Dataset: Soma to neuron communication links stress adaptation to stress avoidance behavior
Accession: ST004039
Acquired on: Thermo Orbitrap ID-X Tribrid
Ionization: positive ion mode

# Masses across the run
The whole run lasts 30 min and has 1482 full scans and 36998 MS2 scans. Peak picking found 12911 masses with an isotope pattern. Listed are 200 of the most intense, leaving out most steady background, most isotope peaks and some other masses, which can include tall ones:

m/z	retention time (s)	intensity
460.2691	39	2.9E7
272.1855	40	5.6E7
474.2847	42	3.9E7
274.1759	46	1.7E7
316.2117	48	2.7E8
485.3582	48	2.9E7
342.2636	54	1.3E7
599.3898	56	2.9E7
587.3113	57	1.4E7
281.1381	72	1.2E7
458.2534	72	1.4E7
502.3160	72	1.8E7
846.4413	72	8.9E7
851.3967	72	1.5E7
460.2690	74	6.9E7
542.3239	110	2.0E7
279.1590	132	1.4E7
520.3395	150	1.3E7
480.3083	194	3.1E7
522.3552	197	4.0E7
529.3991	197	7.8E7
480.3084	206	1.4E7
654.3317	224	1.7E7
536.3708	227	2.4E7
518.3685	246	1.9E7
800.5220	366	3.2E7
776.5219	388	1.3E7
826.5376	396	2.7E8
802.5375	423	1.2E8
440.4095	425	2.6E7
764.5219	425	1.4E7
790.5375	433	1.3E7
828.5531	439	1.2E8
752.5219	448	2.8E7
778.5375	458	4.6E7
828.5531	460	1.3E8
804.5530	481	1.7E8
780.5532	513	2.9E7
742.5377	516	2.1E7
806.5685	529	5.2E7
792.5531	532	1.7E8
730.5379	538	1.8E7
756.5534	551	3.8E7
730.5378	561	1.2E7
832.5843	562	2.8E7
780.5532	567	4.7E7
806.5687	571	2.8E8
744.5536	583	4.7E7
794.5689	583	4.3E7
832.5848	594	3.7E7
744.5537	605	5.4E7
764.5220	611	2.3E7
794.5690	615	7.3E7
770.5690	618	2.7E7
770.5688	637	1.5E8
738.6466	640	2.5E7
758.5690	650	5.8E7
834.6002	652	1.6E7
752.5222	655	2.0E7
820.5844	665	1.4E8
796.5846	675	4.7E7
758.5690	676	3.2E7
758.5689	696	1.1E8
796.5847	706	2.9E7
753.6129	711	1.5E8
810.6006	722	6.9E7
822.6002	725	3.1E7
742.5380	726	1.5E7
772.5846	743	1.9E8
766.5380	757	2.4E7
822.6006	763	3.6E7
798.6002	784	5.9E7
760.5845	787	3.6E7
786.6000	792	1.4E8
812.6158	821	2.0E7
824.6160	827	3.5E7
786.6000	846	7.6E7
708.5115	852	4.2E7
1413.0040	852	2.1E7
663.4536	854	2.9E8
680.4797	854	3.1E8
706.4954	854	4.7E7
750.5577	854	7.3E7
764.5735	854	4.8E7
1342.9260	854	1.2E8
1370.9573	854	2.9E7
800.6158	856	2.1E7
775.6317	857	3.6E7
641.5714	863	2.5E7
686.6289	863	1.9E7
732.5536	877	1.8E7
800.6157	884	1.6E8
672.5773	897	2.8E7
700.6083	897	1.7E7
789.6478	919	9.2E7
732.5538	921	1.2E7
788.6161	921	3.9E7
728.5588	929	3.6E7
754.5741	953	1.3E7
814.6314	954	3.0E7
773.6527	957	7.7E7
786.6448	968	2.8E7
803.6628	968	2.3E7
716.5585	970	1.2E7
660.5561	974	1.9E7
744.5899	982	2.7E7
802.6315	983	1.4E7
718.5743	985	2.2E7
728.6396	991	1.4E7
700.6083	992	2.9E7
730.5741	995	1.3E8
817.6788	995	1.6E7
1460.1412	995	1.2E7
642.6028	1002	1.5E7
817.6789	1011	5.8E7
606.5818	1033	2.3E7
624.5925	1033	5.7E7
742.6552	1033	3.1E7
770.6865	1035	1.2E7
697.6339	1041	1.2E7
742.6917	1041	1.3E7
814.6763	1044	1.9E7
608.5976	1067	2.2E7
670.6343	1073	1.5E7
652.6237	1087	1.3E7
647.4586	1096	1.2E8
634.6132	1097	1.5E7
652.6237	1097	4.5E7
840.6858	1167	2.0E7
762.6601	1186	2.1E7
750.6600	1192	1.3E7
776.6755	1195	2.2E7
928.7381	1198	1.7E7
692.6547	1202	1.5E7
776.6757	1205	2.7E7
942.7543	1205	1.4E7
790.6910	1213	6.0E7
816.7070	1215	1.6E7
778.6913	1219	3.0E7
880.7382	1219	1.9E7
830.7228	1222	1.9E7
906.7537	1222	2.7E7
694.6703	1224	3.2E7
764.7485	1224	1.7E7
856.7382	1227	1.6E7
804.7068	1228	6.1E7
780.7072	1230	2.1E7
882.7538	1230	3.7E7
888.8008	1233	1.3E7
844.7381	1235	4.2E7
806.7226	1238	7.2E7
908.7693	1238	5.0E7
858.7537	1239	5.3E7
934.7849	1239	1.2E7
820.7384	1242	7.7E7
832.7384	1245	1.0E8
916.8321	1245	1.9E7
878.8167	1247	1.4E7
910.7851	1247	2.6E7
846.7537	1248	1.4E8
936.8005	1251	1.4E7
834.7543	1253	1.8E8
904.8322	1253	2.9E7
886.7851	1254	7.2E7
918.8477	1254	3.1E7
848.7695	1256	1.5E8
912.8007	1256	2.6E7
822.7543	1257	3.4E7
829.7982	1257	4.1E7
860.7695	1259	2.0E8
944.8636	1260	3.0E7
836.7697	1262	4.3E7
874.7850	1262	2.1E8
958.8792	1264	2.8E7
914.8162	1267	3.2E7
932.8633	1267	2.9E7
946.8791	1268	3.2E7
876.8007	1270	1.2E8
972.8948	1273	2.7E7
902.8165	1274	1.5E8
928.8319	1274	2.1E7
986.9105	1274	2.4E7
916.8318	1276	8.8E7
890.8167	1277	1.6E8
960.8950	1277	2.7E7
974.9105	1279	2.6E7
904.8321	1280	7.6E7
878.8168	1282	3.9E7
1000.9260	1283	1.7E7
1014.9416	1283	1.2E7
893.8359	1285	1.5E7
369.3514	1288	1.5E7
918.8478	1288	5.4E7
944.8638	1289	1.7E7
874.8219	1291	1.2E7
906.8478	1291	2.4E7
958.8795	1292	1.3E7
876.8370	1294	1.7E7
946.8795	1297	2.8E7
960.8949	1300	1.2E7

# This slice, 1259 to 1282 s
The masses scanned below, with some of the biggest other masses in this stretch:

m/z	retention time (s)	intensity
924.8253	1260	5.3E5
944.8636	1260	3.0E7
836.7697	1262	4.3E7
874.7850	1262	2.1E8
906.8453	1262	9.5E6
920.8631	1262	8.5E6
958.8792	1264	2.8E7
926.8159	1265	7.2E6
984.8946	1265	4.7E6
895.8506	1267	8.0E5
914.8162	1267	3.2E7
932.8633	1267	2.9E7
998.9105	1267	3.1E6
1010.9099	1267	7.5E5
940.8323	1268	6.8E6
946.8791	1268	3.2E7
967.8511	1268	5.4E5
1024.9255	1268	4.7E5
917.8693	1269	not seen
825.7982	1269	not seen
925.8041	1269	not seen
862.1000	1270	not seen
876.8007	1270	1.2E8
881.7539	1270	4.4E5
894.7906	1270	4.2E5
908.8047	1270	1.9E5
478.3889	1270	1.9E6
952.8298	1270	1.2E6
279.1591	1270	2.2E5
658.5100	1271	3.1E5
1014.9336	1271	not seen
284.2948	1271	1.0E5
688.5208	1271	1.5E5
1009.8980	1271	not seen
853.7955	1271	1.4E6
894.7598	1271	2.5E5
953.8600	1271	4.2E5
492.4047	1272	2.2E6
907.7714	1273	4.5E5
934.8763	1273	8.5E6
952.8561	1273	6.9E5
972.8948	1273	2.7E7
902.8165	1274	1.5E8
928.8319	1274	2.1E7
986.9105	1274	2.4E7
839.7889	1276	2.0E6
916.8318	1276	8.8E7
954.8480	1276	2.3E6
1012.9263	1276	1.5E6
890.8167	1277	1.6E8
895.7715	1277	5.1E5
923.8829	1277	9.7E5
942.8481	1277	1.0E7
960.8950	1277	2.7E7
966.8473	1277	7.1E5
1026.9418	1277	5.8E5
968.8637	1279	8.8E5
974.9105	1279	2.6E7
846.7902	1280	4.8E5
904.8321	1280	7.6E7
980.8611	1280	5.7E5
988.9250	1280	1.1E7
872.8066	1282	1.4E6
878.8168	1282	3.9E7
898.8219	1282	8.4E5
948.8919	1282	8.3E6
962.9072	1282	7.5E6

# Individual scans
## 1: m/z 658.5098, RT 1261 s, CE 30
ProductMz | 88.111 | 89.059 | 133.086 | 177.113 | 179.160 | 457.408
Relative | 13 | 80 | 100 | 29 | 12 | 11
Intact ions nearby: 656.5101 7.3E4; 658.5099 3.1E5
C33H72NO11+; most likely C33H68O11 as [M+NH4]+. No structure assigned. Class: Organooxygen compounds.
Peak assignments:
  m/z 89.059 C4H9O2+
  m/z 133.086 C6H13O3+
Possible structures for C33H68O11 [M+NH4]+ (probability):
  C13-Alcohol-10-ethoxylate, CCCCCCCCCCCCCOCCOCCOCCOCCOCCOCCOCCOCCOCCOCCO, p=0.23
  CCCCCCCCCCCC(C)OCCOCCOCCOCCOCCOCCOCCOCCOCCOCCO, p=0.20
  CC(C)CCCCCCCCCCOCCOCCOCCOCCOCCOCCOCCOCCOCCOCCO, p=0.05
  other, p=0.52

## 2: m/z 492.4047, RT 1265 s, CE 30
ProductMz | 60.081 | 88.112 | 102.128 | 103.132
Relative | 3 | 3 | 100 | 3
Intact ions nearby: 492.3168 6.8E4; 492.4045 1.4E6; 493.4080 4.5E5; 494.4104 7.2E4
Ion formula probably C30H54NO4+.
Peak assignments:
  m/z 102.128 C6H16N+

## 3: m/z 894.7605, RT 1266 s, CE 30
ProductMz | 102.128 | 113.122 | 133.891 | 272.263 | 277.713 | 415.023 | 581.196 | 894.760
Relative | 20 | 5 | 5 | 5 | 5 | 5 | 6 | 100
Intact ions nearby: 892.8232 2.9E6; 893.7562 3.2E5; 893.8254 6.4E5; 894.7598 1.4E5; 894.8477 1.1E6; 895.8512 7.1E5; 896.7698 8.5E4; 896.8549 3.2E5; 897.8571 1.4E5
Ion formula probably C56H102NaO6+. The selected precursor is its M+1 isotope peak. The spectrum may be mixed.

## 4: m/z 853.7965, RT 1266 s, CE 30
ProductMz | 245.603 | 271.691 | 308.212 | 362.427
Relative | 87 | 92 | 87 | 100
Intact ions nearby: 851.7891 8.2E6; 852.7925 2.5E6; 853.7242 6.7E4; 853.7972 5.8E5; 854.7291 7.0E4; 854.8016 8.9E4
Ion formula C52H105N2O6+; adduct and structure open. This ion alone may not settle the call. Some main peaks are unassigned, so the spectrum may be mixed.

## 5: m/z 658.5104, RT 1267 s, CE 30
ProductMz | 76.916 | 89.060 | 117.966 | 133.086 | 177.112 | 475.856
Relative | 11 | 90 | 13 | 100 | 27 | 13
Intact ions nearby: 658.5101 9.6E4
C33H72NO11+; most likely C33H68O11 as [M+NH4]+. No structure assigned. Class: Organooxygen compounds.
Peak assignments:
  m/z 89.060 C4H9O2+
  m/z 133.086 C6H13O3+
  m/z 177.112 C8H17O4+
Possible structures for C33H68O11 [M+NH4]+ (probability):
  C13-Alcohol-10-ethoxylate, CCCCCCCCCCCCCOCCOCCOCCOCCOCCOCCOCCOCCOCCOCCO, p=0.23
  CCCCCCCCCCCC(C)OCCOCCOCCOCCOCCOCCOCCOCCOCCOCCO, p=0.20
  CC(C)CCCCCCCCCCOCCOCCOCCOCCOCCOCCOCCOCCOCCOCCO, p=0.05
  other, p=0.52

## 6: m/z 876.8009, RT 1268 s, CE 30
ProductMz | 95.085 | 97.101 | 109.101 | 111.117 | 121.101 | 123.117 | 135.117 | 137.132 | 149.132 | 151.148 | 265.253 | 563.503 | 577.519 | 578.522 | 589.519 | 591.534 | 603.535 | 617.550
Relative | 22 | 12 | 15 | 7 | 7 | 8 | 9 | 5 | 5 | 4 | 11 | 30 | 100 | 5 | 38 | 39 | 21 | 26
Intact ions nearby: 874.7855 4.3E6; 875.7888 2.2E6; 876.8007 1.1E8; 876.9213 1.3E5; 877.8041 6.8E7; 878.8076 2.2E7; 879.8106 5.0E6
Level 3: TG 52:2 | C55H102O6 | [M+NH4]+. Only the total of carbons and double bonds is known.
Peak assignments:
  m/z 95.085 C7H11+
  m/z 97.101 C7H13+
  m/z 109.101 C8H13+
  m/z 111.117 C8H15+
  m/z 121.101 C9H13+
  m/z 123.117 C9H15+
  m/z 135.117 C10H15+
  m/z 137.132 C10H17+
  m/z 149.132 C11H17+
  m/z 265.253 C18H33O+
  m/z 563.503 C36H67O4+
  m/z 577.519 C37H69O4+
  m/z 589.519 C38H69O4+
  m/z 591.534 C38H71O4+
  m/z 603.535 C39H71O4+
  m/z 617.550 C40H73O4+

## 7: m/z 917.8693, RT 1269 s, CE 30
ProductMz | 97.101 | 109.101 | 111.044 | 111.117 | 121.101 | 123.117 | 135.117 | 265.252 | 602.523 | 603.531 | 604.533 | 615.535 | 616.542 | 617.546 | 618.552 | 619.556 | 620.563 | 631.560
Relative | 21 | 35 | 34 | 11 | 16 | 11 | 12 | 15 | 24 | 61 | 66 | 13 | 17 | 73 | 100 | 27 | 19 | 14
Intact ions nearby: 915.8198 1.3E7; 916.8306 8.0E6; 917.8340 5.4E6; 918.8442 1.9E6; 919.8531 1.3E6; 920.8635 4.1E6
Fragments with one fitting formula: 111.117 C8H15+, 111.044 C6H7O2+, 109.101 C8H13+, 97.101 C7H13+.

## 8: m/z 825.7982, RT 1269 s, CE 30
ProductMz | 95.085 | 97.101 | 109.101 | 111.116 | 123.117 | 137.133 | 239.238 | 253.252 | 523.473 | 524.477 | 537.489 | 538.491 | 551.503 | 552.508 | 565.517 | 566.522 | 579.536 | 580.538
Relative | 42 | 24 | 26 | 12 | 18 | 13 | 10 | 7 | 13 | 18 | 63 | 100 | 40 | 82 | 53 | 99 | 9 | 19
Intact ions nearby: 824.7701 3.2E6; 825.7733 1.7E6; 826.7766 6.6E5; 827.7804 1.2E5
Fragments with one fitting formula: 137.133 C10H17+, 123.117 C9H15+, 111.116 C8H15+, 109.101 C8H13+, 97.101 C7H13+, 95.085 C7H11+.

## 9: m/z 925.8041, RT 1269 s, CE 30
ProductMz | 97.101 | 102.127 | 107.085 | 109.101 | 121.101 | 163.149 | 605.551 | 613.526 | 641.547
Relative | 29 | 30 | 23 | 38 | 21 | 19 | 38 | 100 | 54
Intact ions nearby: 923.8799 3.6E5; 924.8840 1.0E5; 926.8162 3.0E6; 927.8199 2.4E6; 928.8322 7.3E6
Ion formula probably C59H106NO6+. The selected precursor is its M+1 isotope peak.

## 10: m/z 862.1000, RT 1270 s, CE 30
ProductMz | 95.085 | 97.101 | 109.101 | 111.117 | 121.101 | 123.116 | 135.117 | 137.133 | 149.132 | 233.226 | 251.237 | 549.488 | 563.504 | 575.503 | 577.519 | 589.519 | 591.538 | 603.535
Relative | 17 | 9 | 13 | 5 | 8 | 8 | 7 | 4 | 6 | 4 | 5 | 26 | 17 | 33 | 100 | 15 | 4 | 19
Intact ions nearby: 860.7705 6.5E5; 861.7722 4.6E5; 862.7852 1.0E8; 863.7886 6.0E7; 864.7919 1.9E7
Fragments with one fitting formula: 149.132 C11H17+, 135.117 C10H15+, 123.116 C9H15+, 121.101 C9H13+, 109.101 C8H13+, 97.101 C7H13+, 95.085 C7H11+.

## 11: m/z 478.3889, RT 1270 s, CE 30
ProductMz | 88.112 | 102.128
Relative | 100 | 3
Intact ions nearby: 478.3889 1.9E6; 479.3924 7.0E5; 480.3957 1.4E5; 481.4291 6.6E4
Ion formula C29H52NO4+; adduct and structure open. Class: Steroids and steroid derivatives.
Peak assignments:
  m/z 88.112 C5H14N+

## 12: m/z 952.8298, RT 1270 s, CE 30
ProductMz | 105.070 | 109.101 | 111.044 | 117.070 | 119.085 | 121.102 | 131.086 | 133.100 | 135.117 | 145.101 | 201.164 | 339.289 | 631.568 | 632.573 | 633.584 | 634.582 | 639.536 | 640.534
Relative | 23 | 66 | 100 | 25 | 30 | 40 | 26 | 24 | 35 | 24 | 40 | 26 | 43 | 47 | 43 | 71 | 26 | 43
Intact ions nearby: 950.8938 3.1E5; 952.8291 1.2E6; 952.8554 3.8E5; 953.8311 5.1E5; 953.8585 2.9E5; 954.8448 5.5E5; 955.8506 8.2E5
Ion formula probably C61H110NO6+. A better scan would help confirm this.
Peak assignments:
  m/z 105.070 C8H9+
  m/z 109.101 C8H13+
  m/z 111.044 C6H7O2+
  m/z 117.070 C9H9+
  m/z 119.085 C9H11+
  m/z 121.102 C9H13+
  m/z 131.086 C10H11+
  m/z 133.100 C10H13+
  m/z 135.117 C10H15+
  m/z 145.101 C11H13+
  m/z 201.164 C15H21+
  m/z 339.289 C21H39O3+
  m/z 631.568 C44H73NO+•
  m/z 632.573 C41H76O4+•
  m/z 633.584 C44H75NO+•

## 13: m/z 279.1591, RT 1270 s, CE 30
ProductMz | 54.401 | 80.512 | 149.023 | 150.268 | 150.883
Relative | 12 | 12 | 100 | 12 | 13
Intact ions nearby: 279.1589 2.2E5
C16H23O4+; most likely C16H22O4 as [M+H]+. No structure assigned. Class: Benzene and substituted derivatives. A better scan would help confirm this.
Peak assignments:
  m/z 149.023 C8H5O3+
Possible structures for C16H22O4 [M+H]+ (probability):
  Dibutyl phthalate, CCCCOC(=O)c1ccccc1C(=O)OCCCC, p=0.23
  Octyl hydrogen phthalate, CCCCCCCCOC(=O)c1ccccc1C(=O)O, p=0.06
  Diisobutyl phthalate, CC(C)COC(=O)c1ccccc1C(=O)OCC(C)C, p=0.05
  2-Methyl butyl propyl phthalate, CCCOC(=O)c1ccccc1C(=O)OCC(C)CC, p=0.03
  other, p=0.63

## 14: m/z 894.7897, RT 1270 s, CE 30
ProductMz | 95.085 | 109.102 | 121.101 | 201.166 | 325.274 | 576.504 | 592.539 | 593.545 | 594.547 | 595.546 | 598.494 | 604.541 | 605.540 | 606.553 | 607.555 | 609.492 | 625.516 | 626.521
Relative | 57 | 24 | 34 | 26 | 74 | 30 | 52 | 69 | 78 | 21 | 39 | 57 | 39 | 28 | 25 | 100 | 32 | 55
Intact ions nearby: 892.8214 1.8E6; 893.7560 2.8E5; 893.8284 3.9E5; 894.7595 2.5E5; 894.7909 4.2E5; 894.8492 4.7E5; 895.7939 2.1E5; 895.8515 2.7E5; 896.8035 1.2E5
Ion formula probably C58H104NO5+. The spectrum may be mixed.

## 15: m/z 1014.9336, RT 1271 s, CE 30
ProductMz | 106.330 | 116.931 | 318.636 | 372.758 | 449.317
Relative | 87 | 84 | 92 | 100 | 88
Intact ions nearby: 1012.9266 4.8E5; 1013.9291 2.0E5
Ion formula probably C65H122NO6+. The selected precursor is its M+2 isotope peak.

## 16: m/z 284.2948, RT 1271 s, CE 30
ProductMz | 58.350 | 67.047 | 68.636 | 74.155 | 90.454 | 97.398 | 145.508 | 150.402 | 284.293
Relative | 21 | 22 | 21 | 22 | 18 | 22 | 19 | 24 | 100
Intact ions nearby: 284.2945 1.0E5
Ion formula probably C18H38NO+. A better scan would help confirm this. Some main peaks are unassigned, so the spectrum may be mixed.

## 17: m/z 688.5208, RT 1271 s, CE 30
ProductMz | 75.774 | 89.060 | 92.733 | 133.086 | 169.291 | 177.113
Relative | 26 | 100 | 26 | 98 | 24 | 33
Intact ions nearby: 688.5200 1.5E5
[M+NH4]+ of C34H70O12; a weak lead is CCCCCCCCCCCCOCCOCCOCCOCCOCCOCCOCCOCCOCCOCCOCCO or something close to it. Class: Organooxygen compounds.
Peak assignments:
  m/z 89.060 C4H9O2+
  m/z 133.086 C6H13O3+
  m/z 177.113 C8H17O4+

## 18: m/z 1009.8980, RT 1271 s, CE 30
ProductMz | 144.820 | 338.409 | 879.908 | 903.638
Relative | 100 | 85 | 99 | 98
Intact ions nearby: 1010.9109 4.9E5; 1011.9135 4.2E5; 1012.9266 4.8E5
Ion formula probably C65H118NO6+. The selected precursor is its M+1 isotope peak.

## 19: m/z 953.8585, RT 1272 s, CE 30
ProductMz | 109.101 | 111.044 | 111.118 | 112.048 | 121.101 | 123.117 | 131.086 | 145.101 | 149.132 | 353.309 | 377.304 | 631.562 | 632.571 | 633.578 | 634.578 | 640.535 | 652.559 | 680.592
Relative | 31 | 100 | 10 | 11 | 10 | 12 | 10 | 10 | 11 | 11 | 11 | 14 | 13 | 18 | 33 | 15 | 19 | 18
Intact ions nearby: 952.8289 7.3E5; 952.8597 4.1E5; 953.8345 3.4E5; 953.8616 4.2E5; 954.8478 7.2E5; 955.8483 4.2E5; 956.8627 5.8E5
Fragments with one fitting formula: 149.132 C11H17+, 145.101 C11H13+, 123.117 C9H15+, 121.101 C9H13+, 111.044 C6H7O2+, 109.101 C8H13+.

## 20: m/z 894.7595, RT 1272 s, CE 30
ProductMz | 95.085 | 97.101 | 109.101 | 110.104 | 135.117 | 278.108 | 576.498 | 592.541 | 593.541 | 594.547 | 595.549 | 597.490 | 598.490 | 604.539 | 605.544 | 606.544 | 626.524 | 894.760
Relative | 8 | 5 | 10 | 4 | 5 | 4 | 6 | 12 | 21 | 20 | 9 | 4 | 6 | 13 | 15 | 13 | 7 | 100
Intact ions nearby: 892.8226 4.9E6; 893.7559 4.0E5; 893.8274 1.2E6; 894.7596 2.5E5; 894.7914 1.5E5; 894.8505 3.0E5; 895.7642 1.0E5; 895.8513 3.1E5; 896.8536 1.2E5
Ion formula probably C56H102NaO6+. The selected precursor is its M+1 isotope peak. The spectrum may be mixed.

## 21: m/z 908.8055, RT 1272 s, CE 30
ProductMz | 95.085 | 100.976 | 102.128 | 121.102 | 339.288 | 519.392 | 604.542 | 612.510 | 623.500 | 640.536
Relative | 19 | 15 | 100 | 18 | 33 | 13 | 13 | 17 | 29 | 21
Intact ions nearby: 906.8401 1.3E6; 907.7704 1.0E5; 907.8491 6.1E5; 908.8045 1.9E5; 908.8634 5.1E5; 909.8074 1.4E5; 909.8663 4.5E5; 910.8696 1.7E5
Ion formula probably C59H106NO5+. This ion alone may not settle the call. The spectrum may be mixed.
Peak assignments:
  m/z 95.085 C7H11+
  m/z 102.128 C6H16N+
  m/z 121.102 C9H13+
  m/z 339.288 C21H39O3+
  m/z 519.392 C31H53NO5+•
  m/z 604.542 C39H72O4+•
  m/z 612.510 C40H68O4+•

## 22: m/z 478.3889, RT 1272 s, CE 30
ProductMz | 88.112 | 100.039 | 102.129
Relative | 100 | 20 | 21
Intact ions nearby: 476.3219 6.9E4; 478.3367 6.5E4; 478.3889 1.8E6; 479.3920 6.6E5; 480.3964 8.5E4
Ion formula C29H52NO4+; adduct and structure open. Class: Steroids and steroid derivatives.
Peak assignments:
  m/z 88.112 C5H14N+
  m/z 100.039 C4H6NO2+

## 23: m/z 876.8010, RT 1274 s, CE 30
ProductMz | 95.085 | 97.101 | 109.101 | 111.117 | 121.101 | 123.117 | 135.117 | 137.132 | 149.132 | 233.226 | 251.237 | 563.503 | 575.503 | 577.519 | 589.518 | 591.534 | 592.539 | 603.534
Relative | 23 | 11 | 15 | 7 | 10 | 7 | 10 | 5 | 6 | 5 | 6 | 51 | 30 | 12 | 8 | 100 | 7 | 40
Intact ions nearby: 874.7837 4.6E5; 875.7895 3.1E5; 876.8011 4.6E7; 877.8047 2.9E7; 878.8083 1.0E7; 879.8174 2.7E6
Lipid: TG 52:2 (C55H102O6, [M+NH4]+).
Peak assignments:
  m/z 95.085 C7H11+
  m/z 97.101 C7H13+
  m/z 109.101 C8H13+
  m/z 111.117 C8H15+
  m/z 121.101 C9H13+
  m/z 123.117 C9H15+
  m/z 135.117 C10H15+
  m/z 137.132 C10H17+
  m/z 149.132 C11H17+
  m/z 233.226 C17H29+
  m/z 251.237 C17H31O+
  m/z 563.503 C36H67O4+
  m/z 575.503 C37H67O4+
  m/z 577.519 C37H69O4+
  m/z 589.518 C38H69O4+
  m/z 591.534 C38H71O4+
  m/z 603.534 C39H71O4+

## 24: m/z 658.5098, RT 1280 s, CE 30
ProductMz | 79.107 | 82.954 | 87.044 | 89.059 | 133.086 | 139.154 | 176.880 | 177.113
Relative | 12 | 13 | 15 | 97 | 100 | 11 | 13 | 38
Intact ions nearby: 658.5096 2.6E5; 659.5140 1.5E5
C33H72NO11+; most likely C33H68O11 as [M+NH4]+. No structure assigned. Class: Organooxygen compounds.
Peak assignments:
  m/z 87.044 C4H7O2+
  m/z 89.059 C4H9O2+
  m/z 133.086 C6H13O3+
  m/z 177.113 C8H17O4+
Possible structures for C33H68O11 [M+NH4]+ (probability):
  C13-Alcohol-10-ethoxylate, CCCCCCCCCCCCCOCCOCCOCCOCCOCCOCCOCCOCCOCCOCCO, p=0.23
  CCCCCCCCCCCC(C)OCCOCCOCCOCCOCCOCCOCCOCCOCCOCCO, p=0.20
  CC(C)CCCCCCCCCCOCCOCCOCCOCCOCCOCCOCCOCCOCCOCCO, p=0.05
  other, p=0.52

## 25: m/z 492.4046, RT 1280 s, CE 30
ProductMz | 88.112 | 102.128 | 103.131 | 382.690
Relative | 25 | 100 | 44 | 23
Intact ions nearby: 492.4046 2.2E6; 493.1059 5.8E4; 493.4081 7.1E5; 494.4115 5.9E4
Ion formula probably C30H54NO4+.
Peak assignments:
  m/z 88.112 C5H14N+
  m/z 102.128 C6H16N+

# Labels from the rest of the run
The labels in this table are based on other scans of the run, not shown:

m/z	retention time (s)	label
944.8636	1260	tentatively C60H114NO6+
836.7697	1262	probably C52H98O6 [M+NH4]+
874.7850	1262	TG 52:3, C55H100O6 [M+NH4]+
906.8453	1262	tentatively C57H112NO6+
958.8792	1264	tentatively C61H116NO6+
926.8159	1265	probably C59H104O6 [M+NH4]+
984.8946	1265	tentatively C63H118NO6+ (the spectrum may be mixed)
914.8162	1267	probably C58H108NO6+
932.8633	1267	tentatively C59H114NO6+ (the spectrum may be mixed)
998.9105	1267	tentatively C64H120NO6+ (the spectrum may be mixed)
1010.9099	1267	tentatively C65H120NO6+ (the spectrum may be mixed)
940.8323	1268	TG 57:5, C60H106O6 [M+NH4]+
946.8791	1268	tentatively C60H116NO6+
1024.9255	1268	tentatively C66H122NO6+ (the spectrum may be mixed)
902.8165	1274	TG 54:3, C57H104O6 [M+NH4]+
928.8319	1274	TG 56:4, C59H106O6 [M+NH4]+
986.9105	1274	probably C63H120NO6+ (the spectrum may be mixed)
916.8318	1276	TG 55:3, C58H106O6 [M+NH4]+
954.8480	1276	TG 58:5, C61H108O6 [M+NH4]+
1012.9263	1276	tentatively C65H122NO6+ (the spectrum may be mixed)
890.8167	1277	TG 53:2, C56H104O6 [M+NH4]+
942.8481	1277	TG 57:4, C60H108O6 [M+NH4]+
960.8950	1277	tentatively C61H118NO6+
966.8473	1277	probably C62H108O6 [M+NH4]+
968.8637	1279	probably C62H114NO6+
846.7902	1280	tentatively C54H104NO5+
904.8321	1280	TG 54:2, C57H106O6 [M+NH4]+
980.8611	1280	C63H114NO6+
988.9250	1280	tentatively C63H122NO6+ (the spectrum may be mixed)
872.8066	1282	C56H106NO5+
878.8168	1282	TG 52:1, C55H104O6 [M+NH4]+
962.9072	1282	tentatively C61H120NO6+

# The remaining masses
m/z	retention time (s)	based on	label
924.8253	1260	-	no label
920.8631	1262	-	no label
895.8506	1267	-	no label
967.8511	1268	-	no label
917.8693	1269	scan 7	no label
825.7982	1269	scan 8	no label
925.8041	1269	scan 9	perhaps an isotope peak of C59H106NO6+ (not in the survey scan, so doubtful)
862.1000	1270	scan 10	no label
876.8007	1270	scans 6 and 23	TG 52:2, C55H102O6 [M+NH4]+
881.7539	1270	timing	probably [M+Na]+ of the molecule that gives 876.8007 (TG 52:2)
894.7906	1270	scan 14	tentatively C58H104NO5+ (the spectrum may be mixed)
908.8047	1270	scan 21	tentatively C59H106NO5+ (the spectrum may be mixed)
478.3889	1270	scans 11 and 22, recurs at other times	C29H52NO4+ (perhaps background, or a peak's tail)
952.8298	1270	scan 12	tentatively C61H110NO6+
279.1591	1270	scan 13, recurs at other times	probably C16H22O4 [M+H]+ (perhaps background, or a peak's tail)
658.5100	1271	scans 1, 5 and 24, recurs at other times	probably C33H68O11 [M+NH4]+ (perhaps background, or a peak's tail)
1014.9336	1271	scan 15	perhaps an isotope peak of C65H122NO6+ (not in the survey scan, so doubtful)
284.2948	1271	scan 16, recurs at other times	tentatively C18H38NO+ (the spectrum may be mixed) (perhaps background, or a peak's tail)
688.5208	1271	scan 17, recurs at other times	tentatively CCCCCCCCCCCCOCCOCCOCCOCCOCCOCCOCCOCCOCCOCCOCCO or an isomer, C34H70O12 [M+NH4]+, usually a lab contaminant (perhaps background, or a peak's tail)
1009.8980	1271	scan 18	perhaps an isotope peak of C65H118NO6+ (not in the survey scan, so doubtful)
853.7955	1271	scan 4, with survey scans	probably an isotope peak of 850.7853, and not the ion that its scan alone suggests
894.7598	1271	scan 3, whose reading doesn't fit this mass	no label
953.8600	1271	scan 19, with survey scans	probably an isotope peak of 952.8561
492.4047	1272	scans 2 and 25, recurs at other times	tentatively C30H54NO4+ (perhaps background, or a peak's tail)
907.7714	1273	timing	probably [M+Na]+ of the molecule that gives 902.8165 (TG 54:3)
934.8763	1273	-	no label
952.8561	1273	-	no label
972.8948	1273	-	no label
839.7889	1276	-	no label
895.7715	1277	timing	probably [M+Na]+ of the molecule that gives 890.8167 (TG 53:2)
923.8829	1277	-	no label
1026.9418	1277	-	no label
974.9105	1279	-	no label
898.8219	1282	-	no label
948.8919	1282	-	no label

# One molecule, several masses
- At 1270 s, 2 masses probably come from one molecule, TG 52:2 (C55H102O6): 876.8007 [M+NH4]+ and 881.7539 [M+Na]+.
- At 1274 s, 2 masses probably come from one molecule, TG 54:3 (C57H104O6): 902.8165 [M+NH4]+ and 907.7714 [M+Na]+.
- At 1277 s, 2 masses probably come from one molecule, TG 53:2 (C56H104O6): 890.8167 [M+NH4]+ and 895.7715 [M+Na]+.